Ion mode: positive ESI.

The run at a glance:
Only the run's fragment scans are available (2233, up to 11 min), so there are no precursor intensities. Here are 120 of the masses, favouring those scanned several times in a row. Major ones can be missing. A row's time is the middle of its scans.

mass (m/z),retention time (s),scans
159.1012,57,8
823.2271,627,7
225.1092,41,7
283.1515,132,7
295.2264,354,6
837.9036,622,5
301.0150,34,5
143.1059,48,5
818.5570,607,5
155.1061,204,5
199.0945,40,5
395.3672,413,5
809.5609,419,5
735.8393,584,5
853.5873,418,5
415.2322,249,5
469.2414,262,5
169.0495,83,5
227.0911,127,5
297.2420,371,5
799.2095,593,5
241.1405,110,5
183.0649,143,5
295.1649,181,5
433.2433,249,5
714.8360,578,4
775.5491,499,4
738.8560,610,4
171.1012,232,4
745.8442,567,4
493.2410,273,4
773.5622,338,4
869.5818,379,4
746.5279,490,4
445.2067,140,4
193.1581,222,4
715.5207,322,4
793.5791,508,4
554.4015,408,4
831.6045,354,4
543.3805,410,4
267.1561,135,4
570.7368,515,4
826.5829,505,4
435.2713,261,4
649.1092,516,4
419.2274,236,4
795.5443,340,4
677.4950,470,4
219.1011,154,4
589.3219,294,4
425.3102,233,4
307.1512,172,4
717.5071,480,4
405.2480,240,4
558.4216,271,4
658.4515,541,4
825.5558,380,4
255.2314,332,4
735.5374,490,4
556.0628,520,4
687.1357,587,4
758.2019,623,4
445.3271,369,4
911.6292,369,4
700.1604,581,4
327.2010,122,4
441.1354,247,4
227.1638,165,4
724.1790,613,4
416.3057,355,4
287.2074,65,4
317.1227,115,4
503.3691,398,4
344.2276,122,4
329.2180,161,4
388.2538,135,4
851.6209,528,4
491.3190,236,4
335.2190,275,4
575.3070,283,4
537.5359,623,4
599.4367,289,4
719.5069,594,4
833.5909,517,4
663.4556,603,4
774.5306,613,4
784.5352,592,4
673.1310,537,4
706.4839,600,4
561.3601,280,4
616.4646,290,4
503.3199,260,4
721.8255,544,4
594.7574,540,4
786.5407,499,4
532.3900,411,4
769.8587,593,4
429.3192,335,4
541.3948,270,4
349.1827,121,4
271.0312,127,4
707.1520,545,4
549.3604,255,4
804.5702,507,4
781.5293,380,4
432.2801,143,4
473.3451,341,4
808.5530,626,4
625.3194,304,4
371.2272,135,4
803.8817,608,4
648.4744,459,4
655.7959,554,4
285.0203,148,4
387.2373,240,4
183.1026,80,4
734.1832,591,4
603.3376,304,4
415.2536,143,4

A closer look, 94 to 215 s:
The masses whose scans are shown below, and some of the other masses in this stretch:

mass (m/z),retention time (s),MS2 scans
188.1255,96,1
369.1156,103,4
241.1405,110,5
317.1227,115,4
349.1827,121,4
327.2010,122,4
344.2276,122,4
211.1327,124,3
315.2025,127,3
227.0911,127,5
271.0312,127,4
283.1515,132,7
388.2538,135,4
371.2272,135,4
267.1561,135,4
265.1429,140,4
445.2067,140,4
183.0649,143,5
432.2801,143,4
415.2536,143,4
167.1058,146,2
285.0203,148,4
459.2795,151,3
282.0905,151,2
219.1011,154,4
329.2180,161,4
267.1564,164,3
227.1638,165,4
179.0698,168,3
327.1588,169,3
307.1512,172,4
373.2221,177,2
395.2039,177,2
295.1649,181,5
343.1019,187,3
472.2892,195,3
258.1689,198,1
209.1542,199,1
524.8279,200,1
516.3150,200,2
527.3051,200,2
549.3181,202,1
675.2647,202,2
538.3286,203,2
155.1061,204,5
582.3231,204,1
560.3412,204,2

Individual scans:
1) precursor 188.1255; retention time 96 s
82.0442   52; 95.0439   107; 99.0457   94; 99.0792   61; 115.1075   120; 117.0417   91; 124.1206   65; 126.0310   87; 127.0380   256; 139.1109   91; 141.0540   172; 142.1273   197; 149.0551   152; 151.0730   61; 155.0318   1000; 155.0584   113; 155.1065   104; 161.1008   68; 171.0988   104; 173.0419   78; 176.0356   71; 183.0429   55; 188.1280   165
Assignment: Losses from the precursor: NH3 to 171.0988.

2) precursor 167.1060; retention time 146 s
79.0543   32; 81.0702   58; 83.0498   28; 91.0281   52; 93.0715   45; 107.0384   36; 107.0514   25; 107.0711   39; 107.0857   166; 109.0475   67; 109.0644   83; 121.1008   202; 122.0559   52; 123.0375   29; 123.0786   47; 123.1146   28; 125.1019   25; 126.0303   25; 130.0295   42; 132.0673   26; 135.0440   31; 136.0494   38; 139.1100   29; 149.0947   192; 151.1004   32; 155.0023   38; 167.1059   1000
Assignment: Composition C10H15O2+; not identified further.
Fragment ions: 79.0543 C6H7+ loss of C4H8O2 | 81.0702 C6H9+ loss of C4H6O2 | 83.0498 C5H7O+ loss of C5H8O | 107.0857 C8H11+ loss of C2H4O2 | 109.0644 C7H9O+ loss of C3H6O | 121.1008 C9H13+ loss of CH2O2 | 149.0947 C10H13O+ loss of H2O | 167.1059 C10H15O2+ precursor
Structure candidates for C10H14O2 [M+H]+, most likely first: Nepetalactone, CC1=COC(=O)C2C(C)CCC12 (0.25) | C=C(C)C1CC(=O)C2(C)OC2C1 (0.09) | Oxocamphor, CC1(C)C2CCC1(C=O)C(=O)C2 (0.05) | not listed (0.61)

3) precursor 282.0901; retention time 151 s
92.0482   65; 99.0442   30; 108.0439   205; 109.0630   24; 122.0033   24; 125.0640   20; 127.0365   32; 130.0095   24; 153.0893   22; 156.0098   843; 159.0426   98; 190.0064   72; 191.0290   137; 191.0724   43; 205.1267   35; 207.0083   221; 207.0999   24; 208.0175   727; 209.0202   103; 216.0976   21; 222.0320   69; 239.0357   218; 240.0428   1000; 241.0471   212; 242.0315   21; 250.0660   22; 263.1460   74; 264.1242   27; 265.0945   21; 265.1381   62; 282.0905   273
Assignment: [M+H]+ of C12H15N3O3S: Albendazole oxide, CCC[S+]([O-])c1ccc2nc(NC(=O)OC)[nH]c2c1.
Fragment ions: 92.0482 C6H6N+ loss of C6H10N2O3S | 108.0439 C6H6NO+ loss of C6H10N2O2S | 207.0083 C8H5N3O2S+• | 208.0175 C8H6N3O2S+ loss of C4H10O | 222.0320 C9H8N3O2S+ loss of C3H8O | 239.0357 C9H9N3O3S+• | 240.0428 C9H10N3O3S+ loss of C3H6 | 282.0905 C12H16N3O3S+ precursor
Structure candidates for C12H15N3O3S [M+H]+, most likely first: Albendazole oxide, CCC[S+]([O-])c1ccc2nc(NC(=O)OC)[nH]c2c1 (0.98) | not listed (0.02)

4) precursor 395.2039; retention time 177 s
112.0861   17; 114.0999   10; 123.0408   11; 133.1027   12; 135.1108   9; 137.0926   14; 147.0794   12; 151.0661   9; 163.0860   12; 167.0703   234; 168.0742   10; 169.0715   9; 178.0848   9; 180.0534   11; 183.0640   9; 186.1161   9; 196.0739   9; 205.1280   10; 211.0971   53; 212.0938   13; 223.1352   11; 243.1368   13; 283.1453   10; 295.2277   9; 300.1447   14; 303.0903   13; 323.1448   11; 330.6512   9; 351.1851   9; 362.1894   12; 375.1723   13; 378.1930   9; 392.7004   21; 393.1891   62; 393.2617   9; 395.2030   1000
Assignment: Composition C19H32NaO7+; not identified further. This ion alone may not settle the call.
Fragment ions: 123.0408 C5H8NaO2+ | 137.0926 C7H14NaO+ | 147.0794 C10H11O+ | 167.0703 C9H11O3+ | 243.1368 C16H19O2+ | 323.1448 C15H24NaO6+ loss of C4H8O | 395.2030 C19H32NaO7+ precursor

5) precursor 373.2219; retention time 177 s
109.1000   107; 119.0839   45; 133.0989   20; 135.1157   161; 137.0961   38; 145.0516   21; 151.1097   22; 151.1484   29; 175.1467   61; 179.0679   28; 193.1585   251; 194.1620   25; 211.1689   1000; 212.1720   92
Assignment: [M+H]+ of C19H32O7; a weak lead is CC1=C(CCC(C)OC2OC(CO)C(O)C(O)C2O)C(C)(C)CC(=O)C1 or something close to it. Class: Fatty Acyls.
Fragment ions: 109.1000 C8H13+ | 135.1157 C10H15+ | 175.1467 C13H19+ loss of C6H14O7 | 193.1585 C13H21O+ loss of C6H12O6 | 211.1689 C13H23O2+ loss of C6H10O5

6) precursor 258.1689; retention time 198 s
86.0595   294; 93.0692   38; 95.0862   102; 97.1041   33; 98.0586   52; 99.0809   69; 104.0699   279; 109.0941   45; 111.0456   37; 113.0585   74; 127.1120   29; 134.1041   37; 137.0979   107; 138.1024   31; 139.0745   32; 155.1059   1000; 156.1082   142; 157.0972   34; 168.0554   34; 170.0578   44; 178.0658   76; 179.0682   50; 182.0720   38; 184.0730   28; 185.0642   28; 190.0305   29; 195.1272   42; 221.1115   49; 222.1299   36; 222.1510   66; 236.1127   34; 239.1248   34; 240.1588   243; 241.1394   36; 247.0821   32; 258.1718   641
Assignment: Losses from the precursor: H2O to 240.1588. Formula candidates: C13H24NO4+, score 0.76. If right, neutral C13H23NO4, [M+H]+. If C13H24NO4+: fragment formulas: 240.1588 C13H22NO3+, 155.1059 C9H15O2+, 113.0585 C6H9O2+, 104.0699 C4H10NO2+, 99.0809 C6H11O+, 95.0862 C7H11+, 86.0595 C4H8NO+.

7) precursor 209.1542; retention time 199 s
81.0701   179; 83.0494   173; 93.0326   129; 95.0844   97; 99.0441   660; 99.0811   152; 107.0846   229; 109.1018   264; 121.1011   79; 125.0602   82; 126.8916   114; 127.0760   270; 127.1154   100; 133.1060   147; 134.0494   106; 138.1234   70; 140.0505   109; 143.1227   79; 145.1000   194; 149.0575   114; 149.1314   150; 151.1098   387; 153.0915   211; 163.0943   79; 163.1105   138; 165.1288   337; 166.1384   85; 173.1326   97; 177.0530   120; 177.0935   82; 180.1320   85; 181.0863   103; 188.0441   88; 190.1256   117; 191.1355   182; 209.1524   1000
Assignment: Tentative composition C13H21O2+.

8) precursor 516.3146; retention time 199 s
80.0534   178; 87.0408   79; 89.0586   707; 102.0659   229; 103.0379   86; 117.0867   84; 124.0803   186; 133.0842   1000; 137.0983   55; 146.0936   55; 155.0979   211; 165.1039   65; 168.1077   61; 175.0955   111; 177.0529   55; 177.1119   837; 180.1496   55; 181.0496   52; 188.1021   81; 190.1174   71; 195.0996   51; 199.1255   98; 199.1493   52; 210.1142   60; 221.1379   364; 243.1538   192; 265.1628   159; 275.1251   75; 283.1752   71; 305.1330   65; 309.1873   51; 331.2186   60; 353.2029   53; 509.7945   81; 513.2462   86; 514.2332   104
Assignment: Tentative composition C26H46NO9+. This scan alone may not settle the call.
Fragment ions: 89.0586 C4H9O2+ | 103.0379 C4H7O3+ | 175.0955 C8H15O4+ | 177.1119 C8H17O4+ | 181.0496 C9H9O4+ | 221.1379 C10H21O5+ | 265.1628 C12H25O6+ | 283.1752 C12H27O7+

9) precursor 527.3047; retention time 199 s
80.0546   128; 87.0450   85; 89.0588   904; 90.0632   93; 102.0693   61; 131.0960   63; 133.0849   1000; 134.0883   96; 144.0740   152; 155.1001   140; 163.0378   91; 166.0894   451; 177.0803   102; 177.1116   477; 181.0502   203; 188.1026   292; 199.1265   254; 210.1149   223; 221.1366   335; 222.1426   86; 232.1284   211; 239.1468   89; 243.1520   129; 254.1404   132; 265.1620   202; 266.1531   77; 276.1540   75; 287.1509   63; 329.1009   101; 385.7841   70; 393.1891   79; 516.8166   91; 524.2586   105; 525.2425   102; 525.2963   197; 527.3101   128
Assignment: Tentative composition C24H47O12+. This scan alone may not settle the call.

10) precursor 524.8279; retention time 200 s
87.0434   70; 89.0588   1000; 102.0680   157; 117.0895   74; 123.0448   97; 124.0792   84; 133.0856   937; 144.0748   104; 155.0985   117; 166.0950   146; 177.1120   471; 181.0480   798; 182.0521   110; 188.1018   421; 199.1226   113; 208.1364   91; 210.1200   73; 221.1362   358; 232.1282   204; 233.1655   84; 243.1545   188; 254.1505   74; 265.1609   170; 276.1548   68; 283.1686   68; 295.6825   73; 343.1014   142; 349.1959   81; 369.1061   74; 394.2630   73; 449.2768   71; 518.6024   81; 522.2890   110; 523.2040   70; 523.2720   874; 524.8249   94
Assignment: By mass alone: 133.0856 C6H13O3+, 89.0588 C4H9O2+, 87.0434 C4H7O2+. Commonly read as 133.0856 (polyethylene glycol unit), 89.0588 (polyethylene glycol unit), though other structures fit.

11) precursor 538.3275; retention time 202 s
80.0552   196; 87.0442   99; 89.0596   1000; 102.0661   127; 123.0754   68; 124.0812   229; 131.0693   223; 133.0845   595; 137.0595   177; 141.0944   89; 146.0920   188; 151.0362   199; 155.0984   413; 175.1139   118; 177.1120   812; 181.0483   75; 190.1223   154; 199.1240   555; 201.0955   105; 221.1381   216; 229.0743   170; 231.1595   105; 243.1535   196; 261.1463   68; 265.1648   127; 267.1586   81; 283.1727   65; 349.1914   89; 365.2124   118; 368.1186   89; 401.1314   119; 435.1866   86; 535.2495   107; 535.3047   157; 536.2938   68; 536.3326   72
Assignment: By mass alone: 146.0920 C5H12N3O2+, 89.0596 C4H9O2+, 87.0442 C4H7O2+. Commonly read as 89.0596 (polyethylene glycol unit), though other structures fit.

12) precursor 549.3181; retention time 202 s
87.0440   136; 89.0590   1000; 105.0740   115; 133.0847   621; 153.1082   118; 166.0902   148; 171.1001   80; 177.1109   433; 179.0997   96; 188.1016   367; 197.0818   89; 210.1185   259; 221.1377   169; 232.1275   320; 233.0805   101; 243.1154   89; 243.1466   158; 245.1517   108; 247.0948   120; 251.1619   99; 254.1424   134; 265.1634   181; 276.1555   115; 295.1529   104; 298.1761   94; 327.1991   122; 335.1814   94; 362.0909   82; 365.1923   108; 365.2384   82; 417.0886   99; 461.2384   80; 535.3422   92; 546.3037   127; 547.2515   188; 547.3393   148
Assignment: By mass alone: 89.0590 C4H9O2+, 87.0440 C4H7O2+. Commonly read as 89.0590 (polyethylene glycol unit), though other structures fit.

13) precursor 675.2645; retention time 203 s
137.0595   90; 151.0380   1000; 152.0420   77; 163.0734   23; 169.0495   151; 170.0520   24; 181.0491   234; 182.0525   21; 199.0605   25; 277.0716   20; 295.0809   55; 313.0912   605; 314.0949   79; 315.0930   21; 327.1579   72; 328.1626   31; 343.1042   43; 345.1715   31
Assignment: [M+H]+ of C34H42O14; a weak lead is COc1cc(CC(CO)C(CO)Cc2ccc(OC3OC(COC(=O)c4ccc(O)c(OC)c4)C(O)C(O)C3O)c(OC)c2)ccc1O or something close to it. Class: Lignan glycosides.
Fragment ions: 137.0595 C8H9O2+ | 151.0380 C8H7O3+ | 169.0495 C8H9O4+ | 181.0491 C9H9O4+ | 295.0809 C14H15O7+ | 313.0912 C14H17O8+ | 327.1579 C20H23O4+

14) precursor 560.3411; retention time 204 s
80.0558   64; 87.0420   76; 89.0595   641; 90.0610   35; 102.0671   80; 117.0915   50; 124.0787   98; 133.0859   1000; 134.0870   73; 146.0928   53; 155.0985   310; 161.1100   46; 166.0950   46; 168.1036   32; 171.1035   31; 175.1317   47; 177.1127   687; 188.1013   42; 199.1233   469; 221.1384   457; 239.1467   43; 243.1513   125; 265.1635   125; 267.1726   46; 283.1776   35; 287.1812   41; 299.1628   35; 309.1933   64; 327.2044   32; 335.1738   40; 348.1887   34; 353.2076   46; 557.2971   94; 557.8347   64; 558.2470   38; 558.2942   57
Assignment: Tentative composition C28H50NO10+. This scan alone may not settle the call.
Fragment ions: 89.0595 C4H9O2+ | 117.0915 C6H13O2+ | 133.0859 C6H13O3+ | 175.1317 C9H19O3+ | 221.1384 C10H21O5+ | 265.1635 C12H25O6+ | 267.1726 C19H23O+

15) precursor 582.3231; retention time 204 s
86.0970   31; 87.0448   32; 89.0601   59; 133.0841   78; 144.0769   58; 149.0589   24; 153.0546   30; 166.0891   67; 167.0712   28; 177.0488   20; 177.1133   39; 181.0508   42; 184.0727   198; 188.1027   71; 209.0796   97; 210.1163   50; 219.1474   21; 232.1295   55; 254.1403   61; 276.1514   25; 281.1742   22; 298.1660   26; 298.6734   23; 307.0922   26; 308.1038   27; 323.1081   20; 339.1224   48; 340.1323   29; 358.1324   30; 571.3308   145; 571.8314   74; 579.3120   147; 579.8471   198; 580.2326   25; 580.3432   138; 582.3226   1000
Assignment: By mass alone: 153.0546 C8H9O3+, 89.0601 C4H9O2+. Commonly read as 89.0601 (polyethylene glycol unit), though other structures fit.

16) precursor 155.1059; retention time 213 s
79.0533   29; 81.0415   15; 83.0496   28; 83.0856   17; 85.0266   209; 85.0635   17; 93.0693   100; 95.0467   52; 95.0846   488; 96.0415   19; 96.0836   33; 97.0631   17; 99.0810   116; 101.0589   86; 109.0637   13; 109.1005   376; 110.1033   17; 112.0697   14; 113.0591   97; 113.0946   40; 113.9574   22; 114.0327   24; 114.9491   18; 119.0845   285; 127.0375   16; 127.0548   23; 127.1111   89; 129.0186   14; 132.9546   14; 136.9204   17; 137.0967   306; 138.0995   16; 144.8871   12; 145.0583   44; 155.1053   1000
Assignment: Ion C9H15O2+, likely [M+H]+ of C9H14O2; structure open.
Fragment ions: 79.0533 C6H7+ loss of C3H8O2 | 83.0496 C5H7O+ loss of C4H8O | 93.0693 C7H9+ loss of C2H6O2 | 95.0846 C7H11+ loss of C2H4O2 | 99.0810 C6H11O+ loss of C3H4O | 101.0589 C5H9O2+ loss of C4H6 | 109.1005 C8H13+ loss of CH2O2 | 113.0591 C6H9O2+ loss of C3H6 | 119.0845 C9H11+ loss of 2 H2O | 127.1111 C8H15O+ loss of CO | 155.1053 C9H15O2+ precursor
Structure candidates for C9H14O2 [M+H]+, most likely first: 5-pent-1-enyloxolan-2-one, CCCC=CC1CCC(=O)O1 (0.14) | 5-(3-methylbut-1-enyl)oxolan-2-one, CC(C)C=CC1CCC(=O)O1 (0.04) | not listed (0.82)

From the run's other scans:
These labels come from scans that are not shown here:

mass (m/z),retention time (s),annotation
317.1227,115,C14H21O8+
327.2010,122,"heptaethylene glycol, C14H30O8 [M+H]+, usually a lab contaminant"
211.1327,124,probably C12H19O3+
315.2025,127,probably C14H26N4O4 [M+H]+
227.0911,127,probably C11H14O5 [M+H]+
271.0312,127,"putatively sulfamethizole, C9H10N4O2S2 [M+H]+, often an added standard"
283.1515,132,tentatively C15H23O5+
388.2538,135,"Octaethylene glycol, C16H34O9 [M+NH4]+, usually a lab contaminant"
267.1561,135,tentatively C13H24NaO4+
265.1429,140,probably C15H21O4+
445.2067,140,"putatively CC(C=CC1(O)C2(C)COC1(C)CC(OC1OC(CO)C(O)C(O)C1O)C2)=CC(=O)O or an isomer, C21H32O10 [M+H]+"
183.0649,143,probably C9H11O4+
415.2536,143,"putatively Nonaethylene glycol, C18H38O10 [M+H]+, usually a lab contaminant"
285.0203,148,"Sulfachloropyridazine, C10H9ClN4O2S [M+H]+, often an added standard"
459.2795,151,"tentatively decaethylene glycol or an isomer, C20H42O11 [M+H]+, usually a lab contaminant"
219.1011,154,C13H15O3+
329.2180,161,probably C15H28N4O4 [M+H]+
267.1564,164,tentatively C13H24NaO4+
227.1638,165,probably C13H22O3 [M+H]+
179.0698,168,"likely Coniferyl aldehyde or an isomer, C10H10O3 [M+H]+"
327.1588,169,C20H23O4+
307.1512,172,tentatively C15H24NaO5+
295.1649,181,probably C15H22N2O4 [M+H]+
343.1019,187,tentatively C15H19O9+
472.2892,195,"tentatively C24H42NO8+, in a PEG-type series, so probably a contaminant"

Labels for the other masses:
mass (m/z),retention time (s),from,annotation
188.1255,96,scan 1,unlabelled
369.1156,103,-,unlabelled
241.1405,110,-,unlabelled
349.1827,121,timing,"probably [M+Na]+ of the molecule that gives 327.2010 (heptaethylene glycol), usually a lab contaminant"
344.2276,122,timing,"probably [M+NH4]+ of the molecule that gives 327.2010 (heptaethylene glycol), usually a lab contaminant"
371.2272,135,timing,"probably [M+H]+ of the molecule that gives 388.2538 (Octaethylene glycol), usually a lab contaminant"
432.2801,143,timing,"probably [M+NH4]+ of the molecule that gives 415.2536 (putatively Nonaethylene glycol), usually a lab contaminant"
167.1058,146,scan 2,C10H15O2+
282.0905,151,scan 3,"Albendazole oxide, C12H15N3O3S [M+H]+"
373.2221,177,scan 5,"tentatively CC1=C(CCC(C)OC2OC(CO)C(O)C(O)C2O)C(C)(C)CC(=O)C1 or an isomer, C19H32O7 [M+H]+"
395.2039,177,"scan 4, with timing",probably [M+Na]+ of the molecule that gives 373.2221 (C19H32O7)
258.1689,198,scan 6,unlabelled
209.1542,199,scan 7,tentatively C13H21O2+
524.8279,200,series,"probably an ethoxylated polymer, in a series 44.026 Da apart in neutral mass"
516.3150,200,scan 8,"tentatively C26H46NO9+, in a PEG-type series, so probably a contaminant"
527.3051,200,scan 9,"tentatively C24H47O12+, in a PEG-type series, so probably a contaminant"
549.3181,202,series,"probably an ethoxylated polymer, in a series 44.026 Da apart in neutral mass"
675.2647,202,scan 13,"tentatively COc1cc(CC(CO)C(CO)Cc2ccc(OC3OC(COC(=O)c4ccc(O)c(OC)c4)C(O)C(O)C3O)c(OC)c2)ccc1O or an isomer, C34H42O14 [M+H]+"
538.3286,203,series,"probably an ethoxylated polymer, in a series 44.026 Da apart in neutral mass"
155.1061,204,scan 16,probably C9H14O2 [M+H]+
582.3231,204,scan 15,unlabelled
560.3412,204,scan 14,"tentatively C28H50NO10+, in a PEG-type series, so probably a contaminant"

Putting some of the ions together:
- At 122 s, 3 masses probably come from one molecule, heptaethylene glycol (C14H30O8), usually a lab contaminant: 327.2010 [M+H]+, 349.1827 [M+Na]+ and 344.2276 [M+NH4]+.
- At 135 s, 2 masses probably come from one molecule, Octaethylene glycol (C16H34O9), usually a lab contaminant: 388.2538 [M+NH4]+ and 371.2272 [M+H]+.
- At 143 s, 2 masses probably come from one molecule, putatively Nonaethylene glycol (C18H38O10), usually a lab contaminant: 415.2536 [M+H]+ and 432.2801 [M+NH4]+.
- At 177 s, 2 masses probably come from one molecule, tentatively CC1=C(CCC(C)OC2OC(CO)C(O)C(O)C2O)C(C)(C)CC(=O)C1 or an isomer (C19H32O7): 373.2221 [M+H]+ and 395.2039 [M+Na]+.